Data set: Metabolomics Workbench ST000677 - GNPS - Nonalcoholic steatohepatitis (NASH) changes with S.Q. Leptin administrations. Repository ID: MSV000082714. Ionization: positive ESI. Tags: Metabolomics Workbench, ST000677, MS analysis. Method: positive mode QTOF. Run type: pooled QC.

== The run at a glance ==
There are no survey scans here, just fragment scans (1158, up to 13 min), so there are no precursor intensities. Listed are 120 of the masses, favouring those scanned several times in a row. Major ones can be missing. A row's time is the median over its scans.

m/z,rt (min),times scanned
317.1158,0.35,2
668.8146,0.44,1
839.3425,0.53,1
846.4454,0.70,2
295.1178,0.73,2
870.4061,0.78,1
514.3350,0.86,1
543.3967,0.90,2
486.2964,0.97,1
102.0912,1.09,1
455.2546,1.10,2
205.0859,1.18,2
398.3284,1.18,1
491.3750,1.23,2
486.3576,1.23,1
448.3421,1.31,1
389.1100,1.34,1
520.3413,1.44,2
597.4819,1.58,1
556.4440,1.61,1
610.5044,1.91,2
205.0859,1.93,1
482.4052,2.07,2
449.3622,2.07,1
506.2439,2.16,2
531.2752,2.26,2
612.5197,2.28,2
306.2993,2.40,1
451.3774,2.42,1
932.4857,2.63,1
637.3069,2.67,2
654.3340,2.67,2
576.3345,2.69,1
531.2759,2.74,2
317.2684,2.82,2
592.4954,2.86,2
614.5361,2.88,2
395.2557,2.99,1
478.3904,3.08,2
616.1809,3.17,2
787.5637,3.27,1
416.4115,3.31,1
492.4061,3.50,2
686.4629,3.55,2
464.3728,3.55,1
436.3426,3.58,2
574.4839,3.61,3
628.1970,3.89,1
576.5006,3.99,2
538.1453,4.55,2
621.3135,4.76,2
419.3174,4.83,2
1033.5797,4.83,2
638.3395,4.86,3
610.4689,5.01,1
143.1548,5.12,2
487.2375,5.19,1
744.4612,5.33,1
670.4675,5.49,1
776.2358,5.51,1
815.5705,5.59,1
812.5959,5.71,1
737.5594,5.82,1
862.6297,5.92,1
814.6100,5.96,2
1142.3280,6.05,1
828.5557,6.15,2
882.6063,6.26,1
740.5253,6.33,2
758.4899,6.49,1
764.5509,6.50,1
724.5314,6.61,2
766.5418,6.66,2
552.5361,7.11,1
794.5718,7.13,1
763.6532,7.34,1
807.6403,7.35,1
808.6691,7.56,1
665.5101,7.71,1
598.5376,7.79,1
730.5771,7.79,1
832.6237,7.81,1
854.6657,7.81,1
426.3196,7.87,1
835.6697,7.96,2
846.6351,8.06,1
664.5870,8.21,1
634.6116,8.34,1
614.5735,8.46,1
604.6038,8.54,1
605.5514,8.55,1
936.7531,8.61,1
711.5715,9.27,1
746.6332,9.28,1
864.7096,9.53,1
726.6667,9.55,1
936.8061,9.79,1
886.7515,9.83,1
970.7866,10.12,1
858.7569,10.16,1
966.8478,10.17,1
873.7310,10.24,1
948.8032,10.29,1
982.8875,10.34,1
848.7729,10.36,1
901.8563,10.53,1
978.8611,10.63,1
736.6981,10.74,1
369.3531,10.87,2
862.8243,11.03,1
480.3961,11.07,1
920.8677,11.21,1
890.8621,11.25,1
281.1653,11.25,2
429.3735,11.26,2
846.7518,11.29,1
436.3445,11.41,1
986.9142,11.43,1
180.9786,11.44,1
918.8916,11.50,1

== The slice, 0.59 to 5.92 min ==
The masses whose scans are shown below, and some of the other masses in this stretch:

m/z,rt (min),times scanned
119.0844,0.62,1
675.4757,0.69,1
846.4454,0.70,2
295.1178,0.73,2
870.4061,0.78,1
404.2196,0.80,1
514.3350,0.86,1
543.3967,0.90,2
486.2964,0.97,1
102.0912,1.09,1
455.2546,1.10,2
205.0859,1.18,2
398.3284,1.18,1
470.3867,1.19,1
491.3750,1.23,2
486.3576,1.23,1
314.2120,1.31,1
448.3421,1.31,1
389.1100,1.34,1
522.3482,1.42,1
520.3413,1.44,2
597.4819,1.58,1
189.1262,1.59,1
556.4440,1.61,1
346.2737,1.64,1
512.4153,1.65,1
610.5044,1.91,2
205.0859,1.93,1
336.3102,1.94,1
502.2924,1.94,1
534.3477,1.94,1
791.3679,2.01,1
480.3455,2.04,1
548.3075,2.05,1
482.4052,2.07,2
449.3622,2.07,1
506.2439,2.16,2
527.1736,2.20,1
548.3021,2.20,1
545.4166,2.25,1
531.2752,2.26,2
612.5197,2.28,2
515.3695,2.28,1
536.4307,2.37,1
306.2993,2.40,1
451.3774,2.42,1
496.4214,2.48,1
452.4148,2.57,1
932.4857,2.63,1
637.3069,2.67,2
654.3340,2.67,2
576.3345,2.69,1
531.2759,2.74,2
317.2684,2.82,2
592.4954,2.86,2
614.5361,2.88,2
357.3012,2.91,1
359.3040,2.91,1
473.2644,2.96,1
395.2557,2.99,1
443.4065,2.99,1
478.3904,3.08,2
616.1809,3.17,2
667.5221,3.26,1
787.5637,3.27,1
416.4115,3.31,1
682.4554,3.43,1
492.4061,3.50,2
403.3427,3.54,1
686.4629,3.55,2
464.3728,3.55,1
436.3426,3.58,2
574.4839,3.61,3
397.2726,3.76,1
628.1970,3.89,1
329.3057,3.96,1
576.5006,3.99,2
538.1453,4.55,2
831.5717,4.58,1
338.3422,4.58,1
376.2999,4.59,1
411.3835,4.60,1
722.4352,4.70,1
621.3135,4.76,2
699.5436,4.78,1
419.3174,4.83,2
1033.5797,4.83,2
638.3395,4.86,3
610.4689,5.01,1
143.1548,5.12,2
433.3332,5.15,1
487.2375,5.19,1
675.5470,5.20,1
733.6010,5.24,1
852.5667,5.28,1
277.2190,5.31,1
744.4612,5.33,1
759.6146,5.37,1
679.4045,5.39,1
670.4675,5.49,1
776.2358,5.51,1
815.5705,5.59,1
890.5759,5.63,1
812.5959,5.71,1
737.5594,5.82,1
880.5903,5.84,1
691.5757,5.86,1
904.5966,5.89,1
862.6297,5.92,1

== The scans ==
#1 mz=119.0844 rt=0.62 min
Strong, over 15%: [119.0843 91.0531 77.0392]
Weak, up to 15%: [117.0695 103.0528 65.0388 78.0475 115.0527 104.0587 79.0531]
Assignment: Neutral losses: C2H4 to 91.0531. Fragments with one fitting formula: 117.0695 C9H9+, 91.0531 C7H7+, 77.0392 C6H5+, 65.0388 C5H5+.

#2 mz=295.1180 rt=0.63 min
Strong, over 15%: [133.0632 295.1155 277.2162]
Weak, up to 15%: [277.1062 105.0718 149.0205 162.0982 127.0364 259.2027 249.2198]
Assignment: Neutral losses: H2O to 277.1062, C6H10O5 to 133.0632.

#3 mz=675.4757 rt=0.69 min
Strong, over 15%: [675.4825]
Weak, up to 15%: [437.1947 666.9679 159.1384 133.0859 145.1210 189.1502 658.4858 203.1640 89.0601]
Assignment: Fragments with one fitting formula: 159.1384 C9H19O2+, 133.0859 C6H13O3+, 89.0601 C4H9O2+.

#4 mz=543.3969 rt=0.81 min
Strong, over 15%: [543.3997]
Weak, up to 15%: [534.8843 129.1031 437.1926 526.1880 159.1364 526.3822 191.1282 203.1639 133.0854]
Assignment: Unknown.

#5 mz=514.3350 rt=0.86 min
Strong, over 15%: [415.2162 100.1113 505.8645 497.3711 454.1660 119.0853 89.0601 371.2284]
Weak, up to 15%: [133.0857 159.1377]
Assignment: Fragments with one fitting formula: 159.1377 C9H19O2+, 133.0857 C6H13O3+, 119.0853 C9H11+, 100.1113 C6H14N+, 89.0601 C4H9O2+.

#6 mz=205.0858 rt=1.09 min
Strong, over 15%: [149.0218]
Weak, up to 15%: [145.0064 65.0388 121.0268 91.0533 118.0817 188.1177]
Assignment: Ion formula C12H13O3+; adduct and structure open. A better scan would help confirm this. Much of the strong signal is not assigned to this ion.

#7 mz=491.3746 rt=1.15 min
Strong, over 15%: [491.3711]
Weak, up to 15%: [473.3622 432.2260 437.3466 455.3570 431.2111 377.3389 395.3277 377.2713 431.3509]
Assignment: C30H51O5+; most likely C30H50O5 as [M+H]+. No structure assigned.

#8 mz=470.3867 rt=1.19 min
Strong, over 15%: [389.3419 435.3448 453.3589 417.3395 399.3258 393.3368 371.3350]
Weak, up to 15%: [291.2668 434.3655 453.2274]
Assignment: C27H52NO5+; most likely C27H48O5 as [M+NH4]+. No structure assigned.
Peak formulas, by exact mass: 291.2668 C20H35O+; 389.3419 C26H45O2+; 393.3368 C25H45O3+ (C2H7NO2 lost); 399.3258 C27H43O2+; 435.3448 C27H47O4+ (H2O + NH3 lost); 453.3589 C27H49O5+ (NH3 lost)

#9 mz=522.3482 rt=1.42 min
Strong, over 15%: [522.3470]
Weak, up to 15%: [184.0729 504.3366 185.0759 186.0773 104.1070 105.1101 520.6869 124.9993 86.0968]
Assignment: Ion formula C26H51NO7P+; adduct and structure open. The selected precursor is its M+2 isotope peak.

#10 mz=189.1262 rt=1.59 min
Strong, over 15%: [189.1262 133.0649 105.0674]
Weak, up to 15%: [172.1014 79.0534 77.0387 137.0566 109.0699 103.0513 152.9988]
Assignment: Fragments with one fitting formula: 79.0534 C6H7+, 77.0387 C6H5+.

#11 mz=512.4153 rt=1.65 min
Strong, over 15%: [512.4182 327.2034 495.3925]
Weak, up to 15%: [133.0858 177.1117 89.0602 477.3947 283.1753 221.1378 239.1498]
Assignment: Fragments with one fitting formula: 133.0858 C6H13O3+, 89.0602 C4H9O2+.

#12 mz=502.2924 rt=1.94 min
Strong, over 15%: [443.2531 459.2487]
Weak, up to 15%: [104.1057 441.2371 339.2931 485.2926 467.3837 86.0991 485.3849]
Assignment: Probably LPE 18:1, C23H46NO7P, as [M+Na]+.
Peak formulas, by exact mass: 441.2371 C21H39NaO6P+ (C2H7NO lost); 459.2487 C21H41NaO7P+ (C2H5N lost)

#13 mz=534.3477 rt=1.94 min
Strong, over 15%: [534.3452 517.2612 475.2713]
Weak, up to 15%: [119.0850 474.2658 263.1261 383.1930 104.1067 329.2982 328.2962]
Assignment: Neutral losses: C3H9N to 475.2713. Fragments with one fitting formula: 119.0850 C9H11+, 104.1067 C5H14NO+.

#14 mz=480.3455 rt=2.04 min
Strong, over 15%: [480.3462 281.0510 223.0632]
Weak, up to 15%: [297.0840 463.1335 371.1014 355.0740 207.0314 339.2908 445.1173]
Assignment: Likely siloxane background ion.

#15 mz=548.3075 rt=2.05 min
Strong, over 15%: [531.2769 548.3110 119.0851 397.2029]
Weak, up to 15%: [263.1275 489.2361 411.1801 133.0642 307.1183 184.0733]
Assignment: Neutral losses: NH3 to 531.2769. Fragments with one fitting formula: 119.0851 C9H11+.

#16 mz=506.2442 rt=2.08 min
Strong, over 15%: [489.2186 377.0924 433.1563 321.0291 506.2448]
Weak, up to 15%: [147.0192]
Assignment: Tentative formulas, best first: C29H33FN3O4+, score 0.12; C27H37N3NaO3S+, score 0.09.

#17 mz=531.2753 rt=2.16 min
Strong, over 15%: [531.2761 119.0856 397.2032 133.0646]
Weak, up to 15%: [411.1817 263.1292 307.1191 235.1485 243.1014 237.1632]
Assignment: Tentative composition C33H39O6+. This ion alone may not settle the call.
Peak formulas, by exact mass: 119.0856 C9H11+; 133.0646 C9H9O+; 235.1485 C18H19+; 243.1014 C15H15O3+; 531.2761 C33H39O6+ (precursor)

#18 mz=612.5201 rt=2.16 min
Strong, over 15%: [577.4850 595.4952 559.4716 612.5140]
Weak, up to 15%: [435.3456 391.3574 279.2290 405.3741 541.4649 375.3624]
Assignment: C36H70NO6+; most likely C36H66O6 as [M+NH4]+. No structure assigned.
Peak formulas, by exact mass: 375.3624 C26H47O+; 391.3574 C26H47O2+; 405.3741 C27H49O2+; 559.4716 C36H63O4+ (2 H2O + NH3 lost); 595.4952 C36H67O6+ (NH3 lost); 612.5140 C36H70NO6+ (precursor)

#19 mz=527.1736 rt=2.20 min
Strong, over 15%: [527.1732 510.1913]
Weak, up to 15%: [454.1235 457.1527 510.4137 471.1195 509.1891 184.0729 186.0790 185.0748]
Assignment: Tentative composition C23H38KO7P2+. This ion alone may not settle the call.

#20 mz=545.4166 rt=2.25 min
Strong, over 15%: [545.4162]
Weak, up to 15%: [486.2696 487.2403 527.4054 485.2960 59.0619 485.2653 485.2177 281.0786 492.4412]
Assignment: Tentative composition C32H58NaO5+. This ion alone may not settle the call.

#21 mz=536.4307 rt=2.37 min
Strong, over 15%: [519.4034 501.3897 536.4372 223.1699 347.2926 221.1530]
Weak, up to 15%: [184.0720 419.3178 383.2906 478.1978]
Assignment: C32H58NO5+; most likely C32H54O5 as [M+NH4]+. No structure assigned. A better scan would help confirm this.
Peak formulas, by exact mass: 221.1530 C14H21O2+; 223.1699 C14H23O2+; 347.2926 C23H39O2+; 519.4034 C32H55O5+ (NH3 lost)

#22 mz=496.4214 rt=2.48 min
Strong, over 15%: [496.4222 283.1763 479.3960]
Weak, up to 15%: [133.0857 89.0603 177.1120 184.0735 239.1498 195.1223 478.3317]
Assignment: Ion formula C26H58NO7+; adduct and structure open. A better scan would help confirm this.

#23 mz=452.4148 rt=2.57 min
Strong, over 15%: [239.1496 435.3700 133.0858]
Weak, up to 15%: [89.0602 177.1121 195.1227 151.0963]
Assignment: Fragments with one fitting formula: 133.0858 C6H13O3+, 89.0602 C4H9O2+.

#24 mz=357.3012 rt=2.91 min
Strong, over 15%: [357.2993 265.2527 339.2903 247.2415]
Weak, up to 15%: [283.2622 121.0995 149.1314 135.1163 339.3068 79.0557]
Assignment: Tentative: MG 18:1 (C21H40O4, [M+H]+). Class: monoacylglycerol.
Peak formulas, by exact mass: 135.1163 C10H15+; 149.1314 C11H17+; 247.2415 C18H31+; 265.2527 C18H33O+ (C3H8O3 lost); 283.2622 C18H35O2+ (C3H6O2 lost); 339.2903 C21H39O3+ (H2O lost); 357.2993 C21H41O4+ (precursor)

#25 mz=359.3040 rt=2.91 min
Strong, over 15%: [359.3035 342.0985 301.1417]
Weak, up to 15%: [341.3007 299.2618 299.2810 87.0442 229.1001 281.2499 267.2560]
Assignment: Neutral losses: C2H4O2 to 299.2810. Fragments with one fitting formula: 87.0442 C4H7O2+.

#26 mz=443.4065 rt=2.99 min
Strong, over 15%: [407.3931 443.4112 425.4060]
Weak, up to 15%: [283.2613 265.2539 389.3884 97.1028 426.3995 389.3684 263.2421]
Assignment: No annotation.

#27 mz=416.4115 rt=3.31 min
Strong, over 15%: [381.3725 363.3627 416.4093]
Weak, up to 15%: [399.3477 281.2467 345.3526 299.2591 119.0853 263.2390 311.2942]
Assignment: C25H54NO3+; most likely C25H50O3 as [M+NH4]+. No structure assigned. Class: Fatty Acyls.
Chance of each structure for C25H50O3 [M+NH4]+: 17-hydroxypentacosanoic acid, CCCCCCCCC(O)CCCCCCCCCCCCCCCC(=O)O (0.07); 13-hydroxypentacosanoic acid, CCCCCCCCCCCCC(O)CCCCCCCCCCCC(=O)O (in silico) (0.07); 16-hydroxypentacosanoic acid, CCCCCCCCCC(O)CCCCCCCCCCCCCCC(=O)O (0.06); 18-hydroxypentacosanoic acid, CCCCCCCC(O)CCCCCCCCCCCCCCCCC(=O)O (0.05); 15-Hydroxy-pentacosanoic acid, CCCCCCCCCCC(O)CCCCCCCCCCCCCC(=O)O (0.05); something else (0.70)
Peak formulas, by exact mass: 119.0853 C9H11+; 345.3526 C25H45+; 363.3627 C25H47O+ (2 H2O + NH3 lost); 381.3725 C25H49O2+ (H2O + NH3 lost); 416.4093 C25H54NO3+ (precursor)

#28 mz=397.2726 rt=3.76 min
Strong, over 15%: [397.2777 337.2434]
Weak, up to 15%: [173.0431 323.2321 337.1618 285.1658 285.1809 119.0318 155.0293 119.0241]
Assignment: Not annotated.

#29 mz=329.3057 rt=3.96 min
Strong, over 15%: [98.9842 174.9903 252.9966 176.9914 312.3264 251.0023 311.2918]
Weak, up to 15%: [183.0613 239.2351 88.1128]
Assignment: C20H41O3+; most likely C20H40O3 as [M+H]+. No structure assigned. Much of the strong signal is not assigned to this ion.

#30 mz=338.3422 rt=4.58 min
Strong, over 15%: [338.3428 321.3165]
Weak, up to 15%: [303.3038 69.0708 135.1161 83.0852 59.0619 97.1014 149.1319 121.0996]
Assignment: Ion formula C22H44NO+; adduct and structure open.

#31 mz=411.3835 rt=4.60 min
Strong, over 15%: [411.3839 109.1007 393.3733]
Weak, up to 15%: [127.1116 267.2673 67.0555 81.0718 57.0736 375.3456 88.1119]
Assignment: Ion formula C26H51O3+; adduct and structure open. Class: Fatty Acyls.
Peak formulas, by exact mass: 109.1007 C8H13+; 127.1116 C8H15O+; 267.2673 C18H35O+; 393.3733 C26H49O2+ (H2O lost); 411.3839 C26H51O3+ (precursor)

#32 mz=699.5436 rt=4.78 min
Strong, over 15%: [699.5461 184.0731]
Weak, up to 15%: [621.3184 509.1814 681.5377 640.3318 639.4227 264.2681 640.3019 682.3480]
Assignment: sphingomyelin; SM 34:3;O2; C39H75N2O6P; [M+H]+. Sum composition; the individual chains are not resolved.
Peak formulas, by exact mass: 184.0731 C5H15NO4P+; 699.5461 C39H76N2O6P+ (precursor)

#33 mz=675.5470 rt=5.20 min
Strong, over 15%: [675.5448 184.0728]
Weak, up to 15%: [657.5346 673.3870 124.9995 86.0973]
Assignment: [M+H]+ of SM 32:1;O2, C37H75N2O6P (rule-based lipid annotation).
Peak formulas, by exact mass: 124.9995 C2H6O4P+; 184.0728 C5H15NO4P+; 657.5346 C37H74N2O5P+ (H2O lost); 675.5448 C37H76N2O6P+ (precursor)

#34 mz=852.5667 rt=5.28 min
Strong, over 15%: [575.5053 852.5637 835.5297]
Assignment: Ion formula C43H83NO13P+; adduct and structure open. Class: Glycerophospholipids.
Peak formulas, by exact mass: 835.5297 C43H80O13P+ (NH3 lost); 852.5637 C43H83NO13P+ (precursor)

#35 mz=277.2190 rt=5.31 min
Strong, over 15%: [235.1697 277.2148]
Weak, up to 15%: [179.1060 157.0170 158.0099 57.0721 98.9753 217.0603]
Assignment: C18H29O2+; most likely C18H28O2 as [M+H]+. No structure assigned.
Peak formulas, by exact mass: 179.1060 C11H15O2+ (C7H14 lost); 235.1697 C15H23O2+ (C3H6 lost); 277.2148 C18H29O2+ (precursor)

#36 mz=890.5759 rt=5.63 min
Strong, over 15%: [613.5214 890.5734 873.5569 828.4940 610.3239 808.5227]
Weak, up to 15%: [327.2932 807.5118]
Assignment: Ion formula C46H85NO13P+; adduct and structure open. Class: Glycerophospholipids.

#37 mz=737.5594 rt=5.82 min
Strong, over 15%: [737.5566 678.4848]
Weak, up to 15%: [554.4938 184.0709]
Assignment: C40H79N2NaO6P+; most likely C40H79N2O6P as [M+Na]+. No structure assigned.
Peak formulas, by exact mass: 678.4848 C37H70NNaO6P+ (C3H9N lost); 737.5566 C40H79N2NaO6P+ (precursor)

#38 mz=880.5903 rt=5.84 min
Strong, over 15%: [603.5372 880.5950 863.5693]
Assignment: Ion formula C45H87NO13P+; adduct and structure open. Class: Glycerophospholipids.
Peak formulas, by exact mass: 603.5372 C42H69NO+•; 880.5950 C45H87NO13P+ (precursor)

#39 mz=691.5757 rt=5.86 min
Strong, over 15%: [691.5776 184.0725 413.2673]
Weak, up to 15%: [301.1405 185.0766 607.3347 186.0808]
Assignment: Lipid: SM 33:0;O2 (C38H79N2O6P, [M+H]+).
Peak formulas, by exact mass: 184.0725 C5H15NO4P+; 691.5776 C38H80N2O6P+ (precursor)

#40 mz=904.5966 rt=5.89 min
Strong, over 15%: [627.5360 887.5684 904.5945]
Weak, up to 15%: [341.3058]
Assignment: Ion formula C47H87NO13P+; adduct and structure open. Class: Glycerophospholipids.
Peak formulas, by exact mass: 341.3058 C21H41O3+; 904.5945 C47H87NO13P+ (precursor)

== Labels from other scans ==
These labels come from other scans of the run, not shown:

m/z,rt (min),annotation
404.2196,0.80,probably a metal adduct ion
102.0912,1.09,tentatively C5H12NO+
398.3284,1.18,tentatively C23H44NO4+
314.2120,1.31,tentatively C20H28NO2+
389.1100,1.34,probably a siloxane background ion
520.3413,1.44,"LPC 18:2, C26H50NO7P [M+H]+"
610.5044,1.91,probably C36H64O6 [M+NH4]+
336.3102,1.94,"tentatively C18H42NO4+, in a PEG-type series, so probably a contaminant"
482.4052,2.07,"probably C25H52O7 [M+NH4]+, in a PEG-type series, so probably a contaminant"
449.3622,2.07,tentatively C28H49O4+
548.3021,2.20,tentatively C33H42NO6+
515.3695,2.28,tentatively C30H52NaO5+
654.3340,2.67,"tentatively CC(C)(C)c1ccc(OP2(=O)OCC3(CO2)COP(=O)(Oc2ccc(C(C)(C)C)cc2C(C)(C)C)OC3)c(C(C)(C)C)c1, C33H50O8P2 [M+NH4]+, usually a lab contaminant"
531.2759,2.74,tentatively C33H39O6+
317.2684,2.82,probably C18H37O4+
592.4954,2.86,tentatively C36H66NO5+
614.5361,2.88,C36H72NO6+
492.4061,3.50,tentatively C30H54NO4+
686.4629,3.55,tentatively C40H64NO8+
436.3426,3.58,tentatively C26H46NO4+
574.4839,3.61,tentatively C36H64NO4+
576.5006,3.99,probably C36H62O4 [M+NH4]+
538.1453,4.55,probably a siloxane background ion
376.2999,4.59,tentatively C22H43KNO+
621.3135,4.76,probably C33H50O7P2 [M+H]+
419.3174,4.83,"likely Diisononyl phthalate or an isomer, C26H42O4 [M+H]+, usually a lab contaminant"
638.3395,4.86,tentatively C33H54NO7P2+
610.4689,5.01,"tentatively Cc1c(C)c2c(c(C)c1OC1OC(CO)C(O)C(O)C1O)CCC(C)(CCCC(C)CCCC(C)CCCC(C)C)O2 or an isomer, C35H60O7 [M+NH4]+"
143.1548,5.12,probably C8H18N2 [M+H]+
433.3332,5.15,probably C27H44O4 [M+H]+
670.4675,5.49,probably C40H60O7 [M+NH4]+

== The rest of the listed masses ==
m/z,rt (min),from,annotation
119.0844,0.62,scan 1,no label
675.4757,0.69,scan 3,no label
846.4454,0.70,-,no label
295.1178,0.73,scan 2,no label
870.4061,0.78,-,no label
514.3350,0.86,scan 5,no label
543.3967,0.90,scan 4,no label
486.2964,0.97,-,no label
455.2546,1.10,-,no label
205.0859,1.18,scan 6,probably C12H13O3+ (the spectrum may be mixed)
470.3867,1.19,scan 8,probably C27H48O5 [M+NH4]+
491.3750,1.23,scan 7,probably C30H50O5 [M+H]+
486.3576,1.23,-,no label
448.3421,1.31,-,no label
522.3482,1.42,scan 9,perhaps an isotope peak of C26H51NO7P+
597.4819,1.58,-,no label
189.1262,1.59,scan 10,no label
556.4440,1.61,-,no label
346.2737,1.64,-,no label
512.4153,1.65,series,"probably an ethoxylated polymer, in a series with steps of C2H4O"
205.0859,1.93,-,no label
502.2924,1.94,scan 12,"likely LPE 18:1, C23H46NO7P [M+Na]+"
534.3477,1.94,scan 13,no label
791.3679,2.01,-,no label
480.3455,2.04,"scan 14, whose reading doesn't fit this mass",no label
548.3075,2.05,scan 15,no label
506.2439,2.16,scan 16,no label
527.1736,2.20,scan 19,tentatively C23H38KO7P2+
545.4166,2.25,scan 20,tentatively C32H58NaO5+
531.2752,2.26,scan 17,tentatively C33H39O6+
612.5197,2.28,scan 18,probably C36H66O6 [M+NH4]+
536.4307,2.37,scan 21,probably C32H54O5 [M+NH4]+
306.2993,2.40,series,"probably an ethoxylated polymer, in a series with steps of C2H4O"
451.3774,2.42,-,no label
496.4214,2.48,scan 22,probably C26H58NO7+
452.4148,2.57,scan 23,no label
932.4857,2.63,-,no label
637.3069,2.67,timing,"probably [M+H]+ of the molecule that gives 654.3340 (C33H50O8P2), usually a lab contaminant"
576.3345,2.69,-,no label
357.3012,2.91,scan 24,"tentatively MG 18:1 or an isomer, C21H40O4 [M+H]+"
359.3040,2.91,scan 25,no label
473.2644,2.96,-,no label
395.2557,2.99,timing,probably [M+K]+ of the molecule that gives 357.3012 (tentatively MG 18:1 or an isomer)
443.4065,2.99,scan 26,no label
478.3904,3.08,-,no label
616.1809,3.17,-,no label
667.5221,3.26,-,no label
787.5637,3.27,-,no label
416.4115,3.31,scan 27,probably C25H50O3 [M+NH4]+
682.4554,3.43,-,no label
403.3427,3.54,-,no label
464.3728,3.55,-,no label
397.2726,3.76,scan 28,no label
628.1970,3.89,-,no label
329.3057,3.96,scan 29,probably C20H40O3 [M+H]+ (the spectrum may be mixed)
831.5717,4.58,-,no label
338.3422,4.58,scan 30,probably C22H44NO+
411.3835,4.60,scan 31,C26H51O3+
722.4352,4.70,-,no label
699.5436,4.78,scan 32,"SM 34:3;O2, C39H75N2O6P [M+H]+"
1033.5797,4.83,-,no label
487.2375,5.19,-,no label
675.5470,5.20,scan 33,"SM 32:1;O2, C37H75N2O6P [M+H]+"
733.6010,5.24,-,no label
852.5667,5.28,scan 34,C43H83NO13P+
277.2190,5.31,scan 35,probably C18H28O2 [M+H]+
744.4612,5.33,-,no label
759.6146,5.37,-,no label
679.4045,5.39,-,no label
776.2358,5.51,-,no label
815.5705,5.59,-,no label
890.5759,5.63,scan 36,C46H85NO13P+
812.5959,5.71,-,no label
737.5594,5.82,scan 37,probably C40H79N2O6P [M+Na]+
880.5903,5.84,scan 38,C45H87NO13P+
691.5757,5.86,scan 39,"SM 33:0;O2, C38H79N2O6P [M+H]+"
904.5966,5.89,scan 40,C47H87NO13P+
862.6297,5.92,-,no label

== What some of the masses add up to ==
- At 2.67 min, 2 masses probably come from one molecule, tentatively CC(C)(C)c1ccc(OP2(=O)OCC3(CO2)COP(=O)(Oc2ccc(C(C)(C)C)cc2C(C)(C)C)OC3)c(C(C)(C)C)c1 (C33H50O8P2), usually a lab contaminant: 654.3340 [M+NH4]+ and 637.3069 [M+H]+.
- At 2.91 min, 2 masses probably come from one molecule, tentatively MG 18:1 or an isomer (C21H40O4): 357.3012 [M+H]+ and 395.2557 [M+K]+.